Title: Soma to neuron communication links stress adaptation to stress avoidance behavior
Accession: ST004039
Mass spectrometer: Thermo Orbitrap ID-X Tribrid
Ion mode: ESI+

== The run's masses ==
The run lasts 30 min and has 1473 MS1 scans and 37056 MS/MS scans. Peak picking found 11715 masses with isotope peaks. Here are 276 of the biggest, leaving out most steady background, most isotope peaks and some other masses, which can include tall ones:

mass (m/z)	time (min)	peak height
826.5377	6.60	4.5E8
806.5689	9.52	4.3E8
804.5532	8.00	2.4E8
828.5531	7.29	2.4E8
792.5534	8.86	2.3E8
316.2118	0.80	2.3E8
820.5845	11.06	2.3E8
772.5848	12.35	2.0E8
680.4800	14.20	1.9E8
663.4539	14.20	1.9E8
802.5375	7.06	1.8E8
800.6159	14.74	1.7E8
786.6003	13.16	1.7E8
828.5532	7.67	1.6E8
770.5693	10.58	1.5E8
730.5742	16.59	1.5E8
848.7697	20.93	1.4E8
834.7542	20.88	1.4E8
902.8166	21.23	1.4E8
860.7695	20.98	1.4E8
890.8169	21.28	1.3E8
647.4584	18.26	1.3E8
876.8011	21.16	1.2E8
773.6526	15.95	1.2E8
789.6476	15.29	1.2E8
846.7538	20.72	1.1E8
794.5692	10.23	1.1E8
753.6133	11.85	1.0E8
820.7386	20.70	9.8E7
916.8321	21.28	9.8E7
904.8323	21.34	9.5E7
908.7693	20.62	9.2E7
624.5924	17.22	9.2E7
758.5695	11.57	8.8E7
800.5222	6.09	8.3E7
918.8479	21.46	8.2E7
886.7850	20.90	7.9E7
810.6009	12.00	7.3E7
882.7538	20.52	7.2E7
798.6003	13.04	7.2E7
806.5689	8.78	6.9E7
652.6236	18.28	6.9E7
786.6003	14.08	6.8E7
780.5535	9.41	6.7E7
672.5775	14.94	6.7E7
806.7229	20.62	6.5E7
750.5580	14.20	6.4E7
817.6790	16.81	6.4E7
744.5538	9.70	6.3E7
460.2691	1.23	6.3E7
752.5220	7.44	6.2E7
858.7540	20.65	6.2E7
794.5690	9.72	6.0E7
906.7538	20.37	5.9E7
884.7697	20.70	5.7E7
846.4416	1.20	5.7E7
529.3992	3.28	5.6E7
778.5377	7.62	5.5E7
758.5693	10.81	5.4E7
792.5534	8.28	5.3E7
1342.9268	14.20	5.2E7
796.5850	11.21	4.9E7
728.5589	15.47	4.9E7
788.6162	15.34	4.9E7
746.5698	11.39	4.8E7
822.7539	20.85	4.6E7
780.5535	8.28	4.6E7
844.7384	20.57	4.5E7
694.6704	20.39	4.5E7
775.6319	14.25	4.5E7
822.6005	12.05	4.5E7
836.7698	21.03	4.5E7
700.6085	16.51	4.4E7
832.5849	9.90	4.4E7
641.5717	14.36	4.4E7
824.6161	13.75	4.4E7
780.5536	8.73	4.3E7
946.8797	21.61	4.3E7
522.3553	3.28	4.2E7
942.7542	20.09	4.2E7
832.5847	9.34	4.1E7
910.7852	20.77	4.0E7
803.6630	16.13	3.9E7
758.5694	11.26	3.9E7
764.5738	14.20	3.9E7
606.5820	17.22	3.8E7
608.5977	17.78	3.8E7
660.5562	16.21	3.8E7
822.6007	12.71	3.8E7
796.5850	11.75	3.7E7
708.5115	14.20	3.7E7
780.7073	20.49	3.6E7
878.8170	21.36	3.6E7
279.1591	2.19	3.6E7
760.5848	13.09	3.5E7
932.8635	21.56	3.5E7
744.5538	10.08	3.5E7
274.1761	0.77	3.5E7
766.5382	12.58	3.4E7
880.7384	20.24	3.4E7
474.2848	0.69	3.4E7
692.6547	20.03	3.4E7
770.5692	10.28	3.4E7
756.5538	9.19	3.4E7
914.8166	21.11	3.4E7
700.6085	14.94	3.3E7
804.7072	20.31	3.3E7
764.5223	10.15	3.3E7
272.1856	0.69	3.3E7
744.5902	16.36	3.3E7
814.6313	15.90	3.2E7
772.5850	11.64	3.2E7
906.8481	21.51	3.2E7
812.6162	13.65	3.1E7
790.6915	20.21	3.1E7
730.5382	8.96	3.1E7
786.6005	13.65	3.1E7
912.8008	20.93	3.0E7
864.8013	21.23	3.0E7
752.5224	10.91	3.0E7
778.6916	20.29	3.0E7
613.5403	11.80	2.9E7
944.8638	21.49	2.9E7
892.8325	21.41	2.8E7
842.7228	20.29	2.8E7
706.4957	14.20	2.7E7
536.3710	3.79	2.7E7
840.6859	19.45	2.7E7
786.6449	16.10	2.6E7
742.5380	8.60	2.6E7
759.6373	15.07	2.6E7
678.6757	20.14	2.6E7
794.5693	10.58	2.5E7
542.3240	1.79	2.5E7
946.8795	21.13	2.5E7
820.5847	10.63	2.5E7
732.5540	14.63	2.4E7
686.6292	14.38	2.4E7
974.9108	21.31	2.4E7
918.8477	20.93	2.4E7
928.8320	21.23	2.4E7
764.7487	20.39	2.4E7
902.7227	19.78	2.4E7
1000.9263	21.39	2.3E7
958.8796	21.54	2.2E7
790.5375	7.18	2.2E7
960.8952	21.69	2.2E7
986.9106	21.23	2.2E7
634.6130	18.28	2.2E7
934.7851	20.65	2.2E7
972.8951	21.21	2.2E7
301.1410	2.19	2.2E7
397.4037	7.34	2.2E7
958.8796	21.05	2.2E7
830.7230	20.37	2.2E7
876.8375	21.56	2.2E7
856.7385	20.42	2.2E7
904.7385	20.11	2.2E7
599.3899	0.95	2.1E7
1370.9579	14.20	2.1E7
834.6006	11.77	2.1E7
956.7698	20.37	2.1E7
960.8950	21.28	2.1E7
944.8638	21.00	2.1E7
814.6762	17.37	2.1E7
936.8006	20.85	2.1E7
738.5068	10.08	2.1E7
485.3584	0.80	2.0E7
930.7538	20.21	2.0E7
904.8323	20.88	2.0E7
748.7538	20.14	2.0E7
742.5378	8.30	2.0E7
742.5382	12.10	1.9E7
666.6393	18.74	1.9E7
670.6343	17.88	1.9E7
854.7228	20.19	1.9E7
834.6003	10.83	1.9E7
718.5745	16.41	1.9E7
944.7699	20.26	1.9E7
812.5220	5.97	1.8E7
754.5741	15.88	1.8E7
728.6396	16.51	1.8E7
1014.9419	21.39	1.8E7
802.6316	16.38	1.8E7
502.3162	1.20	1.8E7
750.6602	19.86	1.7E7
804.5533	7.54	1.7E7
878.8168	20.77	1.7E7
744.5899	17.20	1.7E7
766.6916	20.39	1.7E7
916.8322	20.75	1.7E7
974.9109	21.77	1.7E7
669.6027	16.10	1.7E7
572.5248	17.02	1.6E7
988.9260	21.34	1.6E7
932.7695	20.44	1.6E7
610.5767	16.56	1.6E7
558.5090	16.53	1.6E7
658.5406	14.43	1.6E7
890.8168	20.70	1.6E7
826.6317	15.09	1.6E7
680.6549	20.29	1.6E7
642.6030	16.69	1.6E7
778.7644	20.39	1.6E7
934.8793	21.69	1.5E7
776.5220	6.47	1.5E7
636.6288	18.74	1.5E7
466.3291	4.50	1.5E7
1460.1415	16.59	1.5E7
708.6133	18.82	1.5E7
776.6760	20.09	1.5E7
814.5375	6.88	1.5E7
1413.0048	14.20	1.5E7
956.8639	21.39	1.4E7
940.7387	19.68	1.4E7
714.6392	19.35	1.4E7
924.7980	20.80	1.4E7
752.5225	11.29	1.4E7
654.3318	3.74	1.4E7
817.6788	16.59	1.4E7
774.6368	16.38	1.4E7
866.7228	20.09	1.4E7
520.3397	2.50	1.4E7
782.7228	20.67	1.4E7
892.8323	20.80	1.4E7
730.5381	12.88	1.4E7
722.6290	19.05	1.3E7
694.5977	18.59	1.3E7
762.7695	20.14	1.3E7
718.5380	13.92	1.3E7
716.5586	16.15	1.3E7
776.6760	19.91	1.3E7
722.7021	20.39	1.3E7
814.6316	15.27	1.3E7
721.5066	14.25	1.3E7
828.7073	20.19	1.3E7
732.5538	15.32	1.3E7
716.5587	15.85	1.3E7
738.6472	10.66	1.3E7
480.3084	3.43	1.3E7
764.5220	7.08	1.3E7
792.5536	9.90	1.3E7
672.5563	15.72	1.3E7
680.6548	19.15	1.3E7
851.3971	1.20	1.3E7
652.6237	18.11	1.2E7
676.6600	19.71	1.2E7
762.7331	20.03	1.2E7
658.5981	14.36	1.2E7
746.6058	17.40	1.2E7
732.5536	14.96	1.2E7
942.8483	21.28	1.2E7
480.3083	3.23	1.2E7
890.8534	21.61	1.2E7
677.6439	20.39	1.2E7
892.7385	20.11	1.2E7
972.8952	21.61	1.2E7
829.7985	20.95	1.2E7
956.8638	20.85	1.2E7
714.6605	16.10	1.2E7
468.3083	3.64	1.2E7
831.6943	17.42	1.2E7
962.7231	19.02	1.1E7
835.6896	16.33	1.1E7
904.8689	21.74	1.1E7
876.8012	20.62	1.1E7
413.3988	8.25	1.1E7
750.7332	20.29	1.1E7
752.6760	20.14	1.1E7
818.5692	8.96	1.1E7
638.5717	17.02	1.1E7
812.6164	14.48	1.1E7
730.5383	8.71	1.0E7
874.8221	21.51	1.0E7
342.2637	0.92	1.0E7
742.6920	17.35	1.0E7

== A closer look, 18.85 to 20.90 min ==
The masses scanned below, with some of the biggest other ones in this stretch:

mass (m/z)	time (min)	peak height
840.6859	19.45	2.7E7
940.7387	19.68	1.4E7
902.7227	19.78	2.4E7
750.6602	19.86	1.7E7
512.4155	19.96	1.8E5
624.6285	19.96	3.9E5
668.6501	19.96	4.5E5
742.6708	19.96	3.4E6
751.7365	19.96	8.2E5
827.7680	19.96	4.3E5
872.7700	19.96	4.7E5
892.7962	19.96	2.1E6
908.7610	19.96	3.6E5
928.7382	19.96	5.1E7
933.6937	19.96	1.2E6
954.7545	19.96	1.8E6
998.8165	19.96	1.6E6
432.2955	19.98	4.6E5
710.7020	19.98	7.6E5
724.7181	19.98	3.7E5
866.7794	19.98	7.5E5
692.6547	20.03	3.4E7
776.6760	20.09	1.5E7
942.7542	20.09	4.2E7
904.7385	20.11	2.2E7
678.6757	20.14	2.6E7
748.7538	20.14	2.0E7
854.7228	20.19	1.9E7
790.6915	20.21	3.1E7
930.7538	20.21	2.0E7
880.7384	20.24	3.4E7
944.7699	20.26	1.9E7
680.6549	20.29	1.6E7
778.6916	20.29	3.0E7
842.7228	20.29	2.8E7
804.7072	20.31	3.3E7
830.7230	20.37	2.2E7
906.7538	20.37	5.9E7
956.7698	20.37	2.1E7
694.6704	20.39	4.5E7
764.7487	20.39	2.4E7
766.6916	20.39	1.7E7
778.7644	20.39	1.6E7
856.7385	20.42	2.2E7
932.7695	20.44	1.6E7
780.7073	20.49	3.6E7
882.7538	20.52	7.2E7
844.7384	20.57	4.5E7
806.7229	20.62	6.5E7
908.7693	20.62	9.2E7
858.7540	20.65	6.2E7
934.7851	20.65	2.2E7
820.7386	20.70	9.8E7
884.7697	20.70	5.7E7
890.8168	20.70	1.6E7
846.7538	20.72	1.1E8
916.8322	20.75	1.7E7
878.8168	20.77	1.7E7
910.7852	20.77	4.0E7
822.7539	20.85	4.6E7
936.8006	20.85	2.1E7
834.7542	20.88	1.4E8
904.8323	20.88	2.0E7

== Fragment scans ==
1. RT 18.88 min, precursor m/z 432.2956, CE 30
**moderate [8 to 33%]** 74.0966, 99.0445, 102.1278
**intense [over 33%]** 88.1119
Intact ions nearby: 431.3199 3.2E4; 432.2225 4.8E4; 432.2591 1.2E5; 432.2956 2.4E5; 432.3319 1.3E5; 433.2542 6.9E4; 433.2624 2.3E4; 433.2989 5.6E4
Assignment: Ion formula probably C22H42NO7+. (p = 0.90) The spectrum may be mixed.
Peaks: 74.0966: C4H12N+; 88.1119: C5H14N+; 99.0445: C5H7O2+; 102.1278: C6H16N+

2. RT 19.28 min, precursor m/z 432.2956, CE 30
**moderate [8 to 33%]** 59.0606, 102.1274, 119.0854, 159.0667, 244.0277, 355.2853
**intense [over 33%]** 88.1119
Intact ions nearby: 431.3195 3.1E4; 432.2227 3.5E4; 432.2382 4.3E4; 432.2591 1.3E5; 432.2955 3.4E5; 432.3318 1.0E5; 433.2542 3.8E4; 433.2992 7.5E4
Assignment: Ion formula probably C22H42NO7+. (p = 0.72) The spectrum may be mixed.
Possible structures for C22H38O7 [M+NH4]+ (probability): 14% Ascorbyl palmitate, CCCCCCCCCCCCCCCC(=O)OCC(O)C1OC(=O)C(O)=C1O; 86% none of these
Peaks: 88.1119: C5H14N+; 102.1274: C6H16N+; 119.0854: C9H11+; 159.0667: C10H9NO+•

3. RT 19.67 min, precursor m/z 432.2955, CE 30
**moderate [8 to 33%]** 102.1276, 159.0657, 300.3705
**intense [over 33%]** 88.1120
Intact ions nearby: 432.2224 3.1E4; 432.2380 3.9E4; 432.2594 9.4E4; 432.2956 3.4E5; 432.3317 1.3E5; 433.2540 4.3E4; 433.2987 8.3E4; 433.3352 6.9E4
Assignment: Ion formula probably C22H42NO7+. (p = 0.72) The spectrum may be mixed.
Possible structures for C22H38O7 [M+NH4]+ (probability): 14% Ascorbyl palmitate, CCCCCCCCCCCCCCCC(=O)OCC(O)C1OC(=O)C(O)=C1O; 86% none of these
Peaks: 88.1120: C5H14N+; 102.1276: C6H16N+; 159.0657: C7H11O4+

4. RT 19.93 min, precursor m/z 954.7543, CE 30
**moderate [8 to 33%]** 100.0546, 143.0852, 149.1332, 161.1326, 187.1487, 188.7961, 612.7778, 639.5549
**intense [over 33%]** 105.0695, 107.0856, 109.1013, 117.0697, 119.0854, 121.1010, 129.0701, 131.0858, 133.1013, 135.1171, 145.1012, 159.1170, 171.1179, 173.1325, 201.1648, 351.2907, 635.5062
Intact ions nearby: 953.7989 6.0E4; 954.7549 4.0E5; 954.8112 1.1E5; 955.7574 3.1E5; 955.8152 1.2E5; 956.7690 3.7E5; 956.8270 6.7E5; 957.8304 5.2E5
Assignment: Ion formula C62H100NO6+; adduct and structure open. (p = 0.97). Class: Glycerolipids.
Peaks: 105.0695: C8H9+; 107.0856: C8H11+; 109.1013: C8H13+; 117.0697: C9H9+; 119.0854: C9H11+; 121.1010: C9H13+; 129.0701: C10H9+; 131.0858: C10H11+; 133.1013: C10H13+; 135.1171: C10H15+; 143.0852: C11H11+; 145.1012: C11H13+; 149.1332: C11H17+; 159.1170: C12H15+; 161.1326: C12H17+; 173.1325: C13H17+; 187.1487: C14H19+; 351.2907: C25H37N+•; 635.5062: C45H65NO+•; 639.5549: C39H75O6+

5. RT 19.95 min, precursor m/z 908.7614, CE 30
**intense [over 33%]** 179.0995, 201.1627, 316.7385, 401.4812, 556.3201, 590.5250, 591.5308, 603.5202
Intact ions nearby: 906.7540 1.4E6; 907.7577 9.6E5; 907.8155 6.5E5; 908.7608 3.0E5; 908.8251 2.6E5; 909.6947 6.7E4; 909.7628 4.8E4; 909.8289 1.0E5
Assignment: Ion formula probably C58H100NO6+. The selected precursor is its M+2 isotope peak.

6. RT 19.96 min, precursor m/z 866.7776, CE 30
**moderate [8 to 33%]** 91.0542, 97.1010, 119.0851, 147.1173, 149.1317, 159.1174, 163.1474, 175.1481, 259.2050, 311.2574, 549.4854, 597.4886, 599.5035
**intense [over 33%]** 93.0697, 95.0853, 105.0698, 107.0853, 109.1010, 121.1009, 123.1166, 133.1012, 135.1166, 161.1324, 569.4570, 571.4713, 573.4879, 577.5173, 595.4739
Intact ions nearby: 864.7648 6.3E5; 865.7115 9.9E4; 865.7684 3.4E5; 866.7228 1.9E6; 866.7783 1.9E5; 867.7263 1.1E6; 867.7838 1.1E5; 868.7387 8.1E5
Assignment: By mass alone: 163.1474 C12H19+, 161.1324 C12H17+, 135.1166 C10H15+, 133.1012 C10H13+, 123.1166 C9H15+, 121.1009 C9H13+, 119.0851 C9H11+, 109.1010 C8H13+, 107.0853 C8H11+, 105.0698 C8H9+, 97.1010 C7H13+, 95.0853 C7H11+, 93.0697 C7H9+, 91.0542 C7H7+. The spectrum may be mixed.

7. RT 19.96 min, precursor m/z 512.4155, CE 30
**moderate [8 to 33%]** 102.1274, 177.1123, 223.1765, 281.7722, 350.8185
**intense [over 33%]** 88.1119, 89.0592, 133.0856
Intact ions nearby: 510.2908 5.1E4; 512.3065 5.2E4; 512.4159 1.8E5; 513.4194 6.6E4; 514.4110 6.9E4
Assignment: Ion formula probably C26H58NO8+. (p = 0.55).
Peaks: 89.0592: C4H9O2+; 133.0856: C6H13O3+; 177.1123: C8H17O4+

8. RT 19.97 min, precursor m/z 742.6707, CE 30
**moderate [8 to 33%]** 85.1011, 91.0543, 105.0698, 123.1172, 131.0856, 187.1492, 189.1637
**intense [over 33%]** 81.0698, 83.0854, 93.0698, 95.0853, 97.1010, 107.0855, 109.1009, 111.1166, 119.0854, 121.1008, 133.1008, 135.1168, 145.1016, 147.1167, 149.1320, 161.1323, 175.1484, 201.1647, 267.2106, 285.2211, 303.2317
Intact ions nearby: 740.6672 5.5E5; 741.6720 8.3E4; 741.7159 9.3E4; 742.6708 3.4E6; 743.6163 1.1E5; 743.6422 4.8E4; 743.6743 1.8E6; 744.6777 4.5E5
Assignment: Likely formula C48H84O4 ([M+NH4]+, ion C48H88NO4+). (p = 0.87).
Peaks: 81.0698: C6H9+; 83.0854: C6H11+; 85.1011: C6H13+; 91.0543: C7H7+; 93.0698: C7H9+; 95.0853: C7H11+; 97.1010: C7H13+; 105.0698: C8H9+; 107.0855: C8H11+; 109.1009: C8H13+; 111.1166: C8H15+; 119.0854: C9H11+; 121.1008: C9H13+; 123.1172: C9H15+; 131.0856: C10H11+; 133.1008: C10H13+; 135.1168: C10H15+; 145.1016: C11H13+; 147.1167: C11H15+; 149.1320: C11H17+; 161.1323: C12H17+; 175.1484: C13H19+; 189.1637: C14H21+; 267.2106: C20H27+; 285.2211: C20H29O+; 303.2317: C20H31O2+

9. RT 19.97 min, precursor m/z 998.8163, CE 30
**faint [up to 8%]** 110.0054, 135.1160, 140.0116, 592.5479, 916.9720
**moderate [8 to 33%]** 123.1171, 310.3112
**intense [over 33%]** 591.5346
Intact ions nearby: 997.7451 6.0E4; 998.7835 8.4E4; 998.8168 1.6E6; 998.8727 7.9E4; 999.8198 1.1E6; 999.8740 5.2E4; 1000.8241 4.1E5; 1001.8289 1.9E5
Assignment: Ion formula C58H113NO9P+; adduct and structure open. (p = 0.97).
Peaks: 123.1171: C9H15+; 135.1160: C10H15+; 591.5346: C38H71O4+

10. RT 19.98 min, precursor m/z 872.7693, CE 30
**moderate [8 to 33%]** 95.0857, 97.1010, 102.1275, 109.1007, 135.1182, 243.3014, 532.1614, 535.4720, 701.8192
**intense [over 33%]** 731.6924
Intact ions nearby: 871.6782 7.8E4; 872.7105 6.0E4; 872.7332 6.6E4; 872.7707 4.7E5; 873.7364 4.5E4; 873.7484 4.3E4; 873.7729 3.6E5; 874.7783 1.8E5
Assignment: Ion formula probably C55H102NO6+.

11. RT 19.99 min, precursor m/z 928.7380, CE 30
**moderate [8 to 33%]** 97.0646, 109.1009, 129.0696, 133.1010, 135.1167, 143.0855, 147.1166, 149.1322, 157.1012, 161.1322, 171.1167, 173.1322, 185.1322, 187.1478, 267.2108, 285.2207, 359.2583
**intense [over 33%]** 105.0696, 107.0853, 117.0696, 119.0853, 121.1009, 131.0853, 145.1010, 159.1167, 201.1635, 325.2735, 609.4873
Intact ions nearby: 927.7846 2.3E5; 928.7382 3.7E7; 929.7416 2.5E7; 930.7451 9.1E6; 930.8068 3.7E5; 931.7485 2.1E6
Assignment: triacylglycerol; TG 57:11; C60H94O6; [M+NH4]+.
Peaks: 97.0646: C6H9O+; 105.0696: C8H9+; 107.0853: C8H11+; 109.1009: C8H13+; 117.0696: C9H9+; 119.0853: C9H11+; 121.1009: C9H13+; 129.0696: C10H9+; 131.0853: C10H11+; 133.1010: C10H13+; 135.1167: C10H15+; 143.0855: C11H11+; 145.1010: C11H13+; 147.1166: C11H15+; 149.1322: C11H17+; 157.1012: C12H13+; 159.1167: C12H15+; 161.1322: C12H17+; 171.1167: C13H15+; 173.1322: C13H17+; 185.1322: C14H17+; 187.1478: C14H19+; 201.1635: C15H21+; 267.2108: C20H27+; 285.2207: C20H29O+; 325.2735: C20H37O3+; 359.2583: C23H35O3+; 609.4873: C40H65O4+

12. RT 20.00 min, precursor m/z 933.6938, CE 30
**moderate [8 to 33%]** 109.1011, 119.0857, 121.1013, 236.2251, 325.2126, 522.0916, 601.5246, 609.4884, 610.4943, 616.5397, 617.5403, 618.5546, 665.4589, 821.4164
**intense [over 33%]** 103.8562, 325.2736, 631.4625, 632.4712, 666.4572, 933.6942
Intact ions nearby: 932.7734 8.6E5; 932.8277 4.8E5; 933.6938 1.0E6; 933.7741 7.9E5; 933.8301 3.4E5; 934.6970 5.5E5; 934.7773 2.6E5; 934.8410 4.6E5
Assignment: Appears at about the same time as scan 11, and the two masses fit one molecule, C60H94O6, as [M+NH4]+ there and [M+Na]+ here. That would make the ion C60H94NaO6+.

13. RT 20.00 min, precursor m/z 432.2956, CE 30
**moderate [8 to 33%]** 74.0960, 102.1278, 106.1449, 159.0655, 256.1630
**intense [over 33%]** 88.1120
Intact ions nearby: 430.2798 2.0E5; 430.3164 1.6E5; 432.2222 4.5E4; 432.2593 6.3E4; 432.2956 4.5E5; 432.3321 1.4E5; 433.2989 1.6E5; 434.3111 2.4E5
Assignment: Ion formula probably C22H42NO7+. (p = 0.72).
Possible structures for C22H38O7 [M+NH4]+ (probability): 14% Ascorbyl palmitate, CCCCCCCCCCCCCCCC(=O)OCC(O)C1OC(=O)C(O)=C1O; 86% none of these
Peaks: 74.0960: C4H12N+; 88.1120: C5H14N+; 102.1278: C6H16N+; 159.0655: C7H11O4+

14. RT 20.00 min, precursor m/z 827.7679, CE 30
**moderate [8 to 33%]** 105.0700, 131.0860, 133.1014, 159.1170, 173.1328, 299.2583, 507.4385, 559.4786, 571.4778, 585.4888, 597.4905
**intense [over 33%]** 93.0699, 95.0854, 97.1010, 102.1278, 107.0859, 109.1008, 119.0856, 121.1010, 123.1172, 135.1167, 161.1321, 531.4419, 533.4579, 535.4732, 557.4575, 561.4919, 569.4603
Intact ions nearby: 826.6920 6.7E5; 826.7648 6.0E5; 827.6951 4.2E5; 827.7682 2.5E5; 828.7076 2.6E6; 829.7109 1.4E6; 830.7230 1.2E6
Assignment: By mass alone: 161.1321 C12H17+, 159.1170 C12H15+, 135.1167 C10H15+, 133.1014 C10H13+, 121.1010 C9H13+, 119.0856 C9H11+, 109.1008 C8H13+, 105.0700 C8H9+, 102.1278 C6H16N+, 97.1010 C7H13+, 95.0854 C7H11+, 93.0699 C7H9+. The spectrum may be mixed.

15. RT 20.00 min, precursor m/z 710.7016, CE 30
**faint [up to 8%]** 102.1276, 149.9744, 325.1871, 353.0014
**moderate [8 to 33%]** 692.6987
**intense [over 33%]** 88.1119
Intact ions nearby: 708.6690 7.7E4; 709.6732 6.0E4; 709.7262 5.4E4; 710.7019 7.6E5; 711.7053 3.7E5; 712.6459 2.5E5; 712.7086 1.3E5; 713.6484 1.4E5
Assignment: Ion formula probably C45H92NO4+. (p = 0.79).
Peaks: 88.1119: C5H14N+; 102.1276: C6H16N+

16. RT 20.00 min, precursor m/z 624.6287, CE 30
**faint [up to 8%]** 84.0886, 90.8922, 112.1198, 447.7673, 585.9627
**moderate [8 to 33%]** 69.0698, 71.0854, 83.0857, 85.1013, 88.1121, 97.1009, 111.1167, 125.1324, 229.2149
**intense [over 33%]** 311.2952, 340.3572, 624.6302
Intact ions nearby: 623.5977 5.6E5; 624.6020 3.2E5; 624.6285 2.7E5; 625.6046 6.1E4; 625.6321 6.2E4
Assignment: Ion formula C40H82NO3+; adduct and structure open. (p = 0.98).
Peaks: 69.0698: C5H9+; 71.0854: C5H11+; 83.0857: C6H11+; 85.1013: C6H13+; 88.1121: C5H14N+; 97.1009: C7H13+; 111.1167: C8H15+; 125.1324: C9H17+; 229.2149: C14H29O2+; 340.3572: C22H46NO+; 624.6302: precursor

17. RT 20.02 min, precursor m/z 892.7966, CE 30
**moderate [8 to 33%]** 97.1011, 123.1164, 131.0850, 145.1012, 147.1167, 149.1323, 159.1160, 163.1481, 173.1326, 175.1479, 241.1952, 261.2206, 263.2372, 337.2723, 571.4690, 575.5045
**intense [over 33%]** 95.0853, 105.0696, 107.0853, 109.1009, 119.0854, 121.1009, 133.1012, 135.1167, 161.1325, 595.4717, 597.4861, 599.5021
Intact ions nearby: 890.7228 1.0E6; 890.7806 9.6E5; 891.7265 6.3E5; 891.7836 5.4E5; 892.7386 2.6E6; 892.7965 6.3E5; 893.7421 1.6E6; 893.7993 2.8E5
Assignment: Ion formula probably C55H106NO7+. The spectrum may be mixed.
Peaks: 95.0853: C7H11+; 97.1011: C7H13+; 105.0696: C8H9+; 107.0853: C8H11+; 109.1009: C8H13+; 119.0854: C9H11+; 121.1009: C9H13+; 123.1164: C9H15+; 131.0850: C10H11+; 133.1012: C10H13+; 135.1167: C10H15+; 145.1012: C11H13+; 147.1167: C11H15+; 149.1323: C11H17+; 159.1160: C12H15+; 161.1325: C12H17+; 163.1481: C12H19+; 173.1326: C13H17+; 175.1479: C13H19+; 241.1952: C18H25+; 261.2206: C18H29O+; 263.2372: C18H31O+; 337.2723: C21H37O3+

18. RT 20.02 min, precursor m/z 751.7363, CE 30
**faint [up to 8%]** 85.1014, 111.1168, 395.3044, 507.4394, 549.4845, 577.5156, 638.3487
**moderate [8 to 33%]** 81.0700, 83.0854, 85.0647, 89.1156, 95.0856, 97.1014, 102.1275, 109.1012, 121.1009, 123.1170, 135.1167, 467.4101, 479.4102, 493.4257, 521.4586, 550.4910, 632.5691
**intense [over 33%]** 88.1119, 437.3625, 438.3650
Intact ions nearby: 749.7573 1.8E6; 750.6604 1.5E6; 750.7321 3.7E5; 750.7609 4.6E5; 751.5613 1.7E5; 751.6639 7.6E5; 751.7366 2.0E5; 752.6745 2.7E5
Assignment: By mass alone: 135.1167 C10H15+, 123.1170 C9H15+, 121.1009 C9H13+, 111.1168 C8H15+, 109.1012 C8H13+, 102.1275 C6H16N+, 97.1014 C7H13+, 95.0856 C7H11+, 88.1119 C5H14N+, 85.1014 C6H13+, 85.0647 C5H9O+, 83.0854 C6H11+, 81.0700 C6H9+. The spectrum may be mixed.

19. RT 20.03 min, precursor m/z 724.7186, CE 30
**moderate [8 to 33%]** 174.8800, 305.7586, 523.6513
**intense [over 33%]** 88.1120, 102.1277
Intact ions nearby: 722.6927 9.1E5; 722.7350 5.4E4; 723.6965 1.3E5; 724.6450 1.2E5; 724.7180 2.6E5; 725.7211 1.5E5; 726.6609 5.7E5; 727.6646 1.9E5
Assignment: Ion formula C46H94NO4+; adduct and structure open. A better scan would help confirm this. (p = 0.92)

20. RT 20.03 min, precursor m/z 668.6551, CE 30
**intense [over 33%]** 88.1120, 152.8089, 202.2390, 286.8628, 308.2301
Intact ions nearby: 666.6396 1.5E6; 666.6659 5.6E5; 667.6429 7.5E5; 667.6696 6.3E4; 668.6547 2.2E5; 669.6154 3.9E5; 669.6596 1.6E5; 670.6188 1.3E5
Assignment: Ion formula probably C42H86NO4+. Much of the strong signal is not assigned to this ion.

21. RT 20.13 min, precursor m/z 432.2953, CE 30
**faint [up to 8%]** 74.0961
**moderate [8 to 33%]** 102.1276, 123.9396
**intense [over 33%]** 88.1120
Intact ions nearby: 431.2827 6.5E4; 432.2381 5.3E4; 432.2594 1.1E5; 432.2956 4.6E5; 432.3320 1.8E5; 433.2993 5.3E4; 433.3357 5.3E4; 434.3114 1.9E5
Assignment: Ion formula probably C22H42NO7+. A better scan would help confirm this. (p = 0.71).
Peaks: 74.0961: C4H12N+; 88.1120: C5H14N+; 102.1276: C6H16N+

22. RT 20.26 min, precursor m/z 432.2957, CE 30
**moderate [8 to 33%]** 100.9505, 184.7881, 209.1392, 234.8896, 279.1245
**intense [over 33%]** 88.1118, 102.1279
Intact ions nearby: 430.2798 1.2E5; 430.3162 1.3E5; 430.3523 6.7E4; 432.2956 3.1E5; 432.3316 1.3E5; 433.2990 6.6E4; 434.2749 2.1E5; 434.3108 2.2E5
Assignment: Ion formula probably C22H42NO7+. A better scan would help confirm this. (p = 0.71).
Peaks: 88.1118: C5H14N+; 102.1279: C6H16N+

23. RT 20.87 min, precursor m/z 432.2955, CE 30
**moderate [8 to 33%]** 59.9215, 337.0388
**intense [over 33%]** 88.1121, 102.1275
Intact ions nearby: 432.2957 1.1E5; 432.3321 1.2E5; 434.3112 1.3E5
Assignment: Ion formula probably C22H42NO7+. (p = 0.64) The spectrum may be mixed.
Peaks: 88.1121: C5H14N+; 102.1275: C6H16N+

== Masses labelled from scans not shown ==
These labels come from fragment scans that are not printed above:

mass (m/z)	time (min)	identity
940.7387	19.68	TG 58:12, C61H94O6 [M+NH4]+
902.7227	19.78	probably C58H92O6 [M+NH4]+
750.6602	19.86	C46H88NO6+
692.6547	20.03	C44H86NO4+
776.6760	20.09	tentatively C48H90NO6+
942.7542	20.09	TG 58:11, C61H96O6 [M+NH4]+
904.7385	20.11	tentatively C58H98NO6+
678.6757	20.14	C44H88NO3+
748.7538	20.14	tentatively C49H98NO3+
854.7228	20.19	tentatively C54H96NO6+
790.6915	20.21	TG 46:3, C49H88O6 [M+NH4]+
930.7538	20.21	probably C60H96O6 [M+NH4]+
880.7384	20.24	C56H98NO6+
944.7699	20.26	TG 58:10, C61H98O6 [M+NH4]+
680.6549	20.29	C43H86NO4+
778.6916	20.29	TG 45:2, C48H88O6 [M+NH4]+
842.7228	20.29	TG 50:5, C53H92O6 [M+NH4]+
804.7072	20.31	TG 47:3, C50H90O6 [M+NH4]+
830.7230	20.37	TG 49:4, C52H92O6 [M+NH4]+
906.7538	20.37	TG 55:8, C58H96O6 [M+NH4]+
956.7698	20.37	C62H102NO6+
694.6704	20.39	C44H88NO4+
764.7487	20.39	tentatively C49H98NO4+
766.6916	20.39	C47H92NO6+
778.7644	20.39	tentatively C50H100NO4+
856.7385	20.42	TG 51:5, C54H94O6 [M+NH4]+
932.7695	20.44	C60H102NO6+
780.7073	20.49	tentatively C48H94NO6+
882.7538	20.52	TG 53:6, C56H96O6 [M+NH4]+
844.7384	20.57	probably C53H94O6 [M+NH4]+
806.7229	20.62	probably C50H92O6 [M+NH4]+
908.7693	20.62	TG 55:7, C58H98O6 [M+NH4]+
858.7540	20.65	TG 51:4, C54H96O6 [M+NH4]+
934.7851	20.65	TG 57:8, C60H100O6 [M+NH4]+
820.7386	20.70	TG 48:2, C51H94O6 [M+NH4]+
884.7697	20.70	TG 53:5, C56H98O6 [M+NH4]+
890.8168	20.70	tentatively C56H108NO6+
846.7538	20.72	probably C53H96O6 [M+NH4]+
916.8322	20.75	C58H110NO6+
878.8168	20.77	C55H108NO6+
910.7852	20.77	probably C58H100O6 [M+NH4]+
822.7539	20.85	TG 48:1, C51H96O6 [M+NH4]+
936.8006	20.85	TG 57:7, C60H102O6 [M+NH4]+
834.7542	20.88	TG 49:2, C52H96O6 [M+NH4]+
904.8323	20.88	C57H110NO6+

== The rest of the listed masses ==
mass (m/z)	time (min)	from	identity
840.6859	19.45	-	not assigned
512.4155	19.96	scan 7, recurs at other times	tentatively C26H58NO8+ (perhaps background, or a peak's tail)
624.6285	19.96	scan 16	C40H82NO3+
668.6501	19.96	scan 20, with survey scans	probably an isotope peak of 666.6396, and not the ion that its scan alone suggests
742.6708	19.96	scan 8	probably C48H84O4 [M+NH4]+
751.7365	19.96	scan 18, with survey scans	probably an isotope peak of 750.7327
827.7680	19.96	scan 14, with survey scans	probably an isotope peak of 826.7647
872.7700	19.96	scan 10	tentatively C55H102NO6+
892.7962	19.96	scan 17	tentatively C55H106NO7+ (the spectrum may be mixed)
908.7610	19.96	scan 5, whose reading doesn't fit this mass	not assigned
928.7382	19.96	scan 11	TG 57:11, C60H94O6 [M+NH4]+
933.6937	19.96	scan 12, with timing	probably [M+Na]+ of the molecule that gives 928.7382 (TG 57:11)
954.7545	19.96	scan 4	C62H100NO6+
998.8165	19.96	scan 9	C58H113NO9P+
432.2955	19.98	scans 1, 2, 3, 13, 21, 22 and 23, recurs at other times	tentatively C22H42NO7+ (the spectrum may be mixed) (perhaps background, or a peak's tail)
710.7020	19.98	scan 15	tentatively C45H92NO4+
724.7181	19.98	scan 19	probably C46H94NO4+
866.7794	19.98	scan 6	not assigned

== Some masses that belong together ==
- At 19.96 min, 2 masses probably come from one molecule, TG 57:11 (C60H94O6): 928.7382 [M+NH4]+ and 933.6937 [M+Na]+.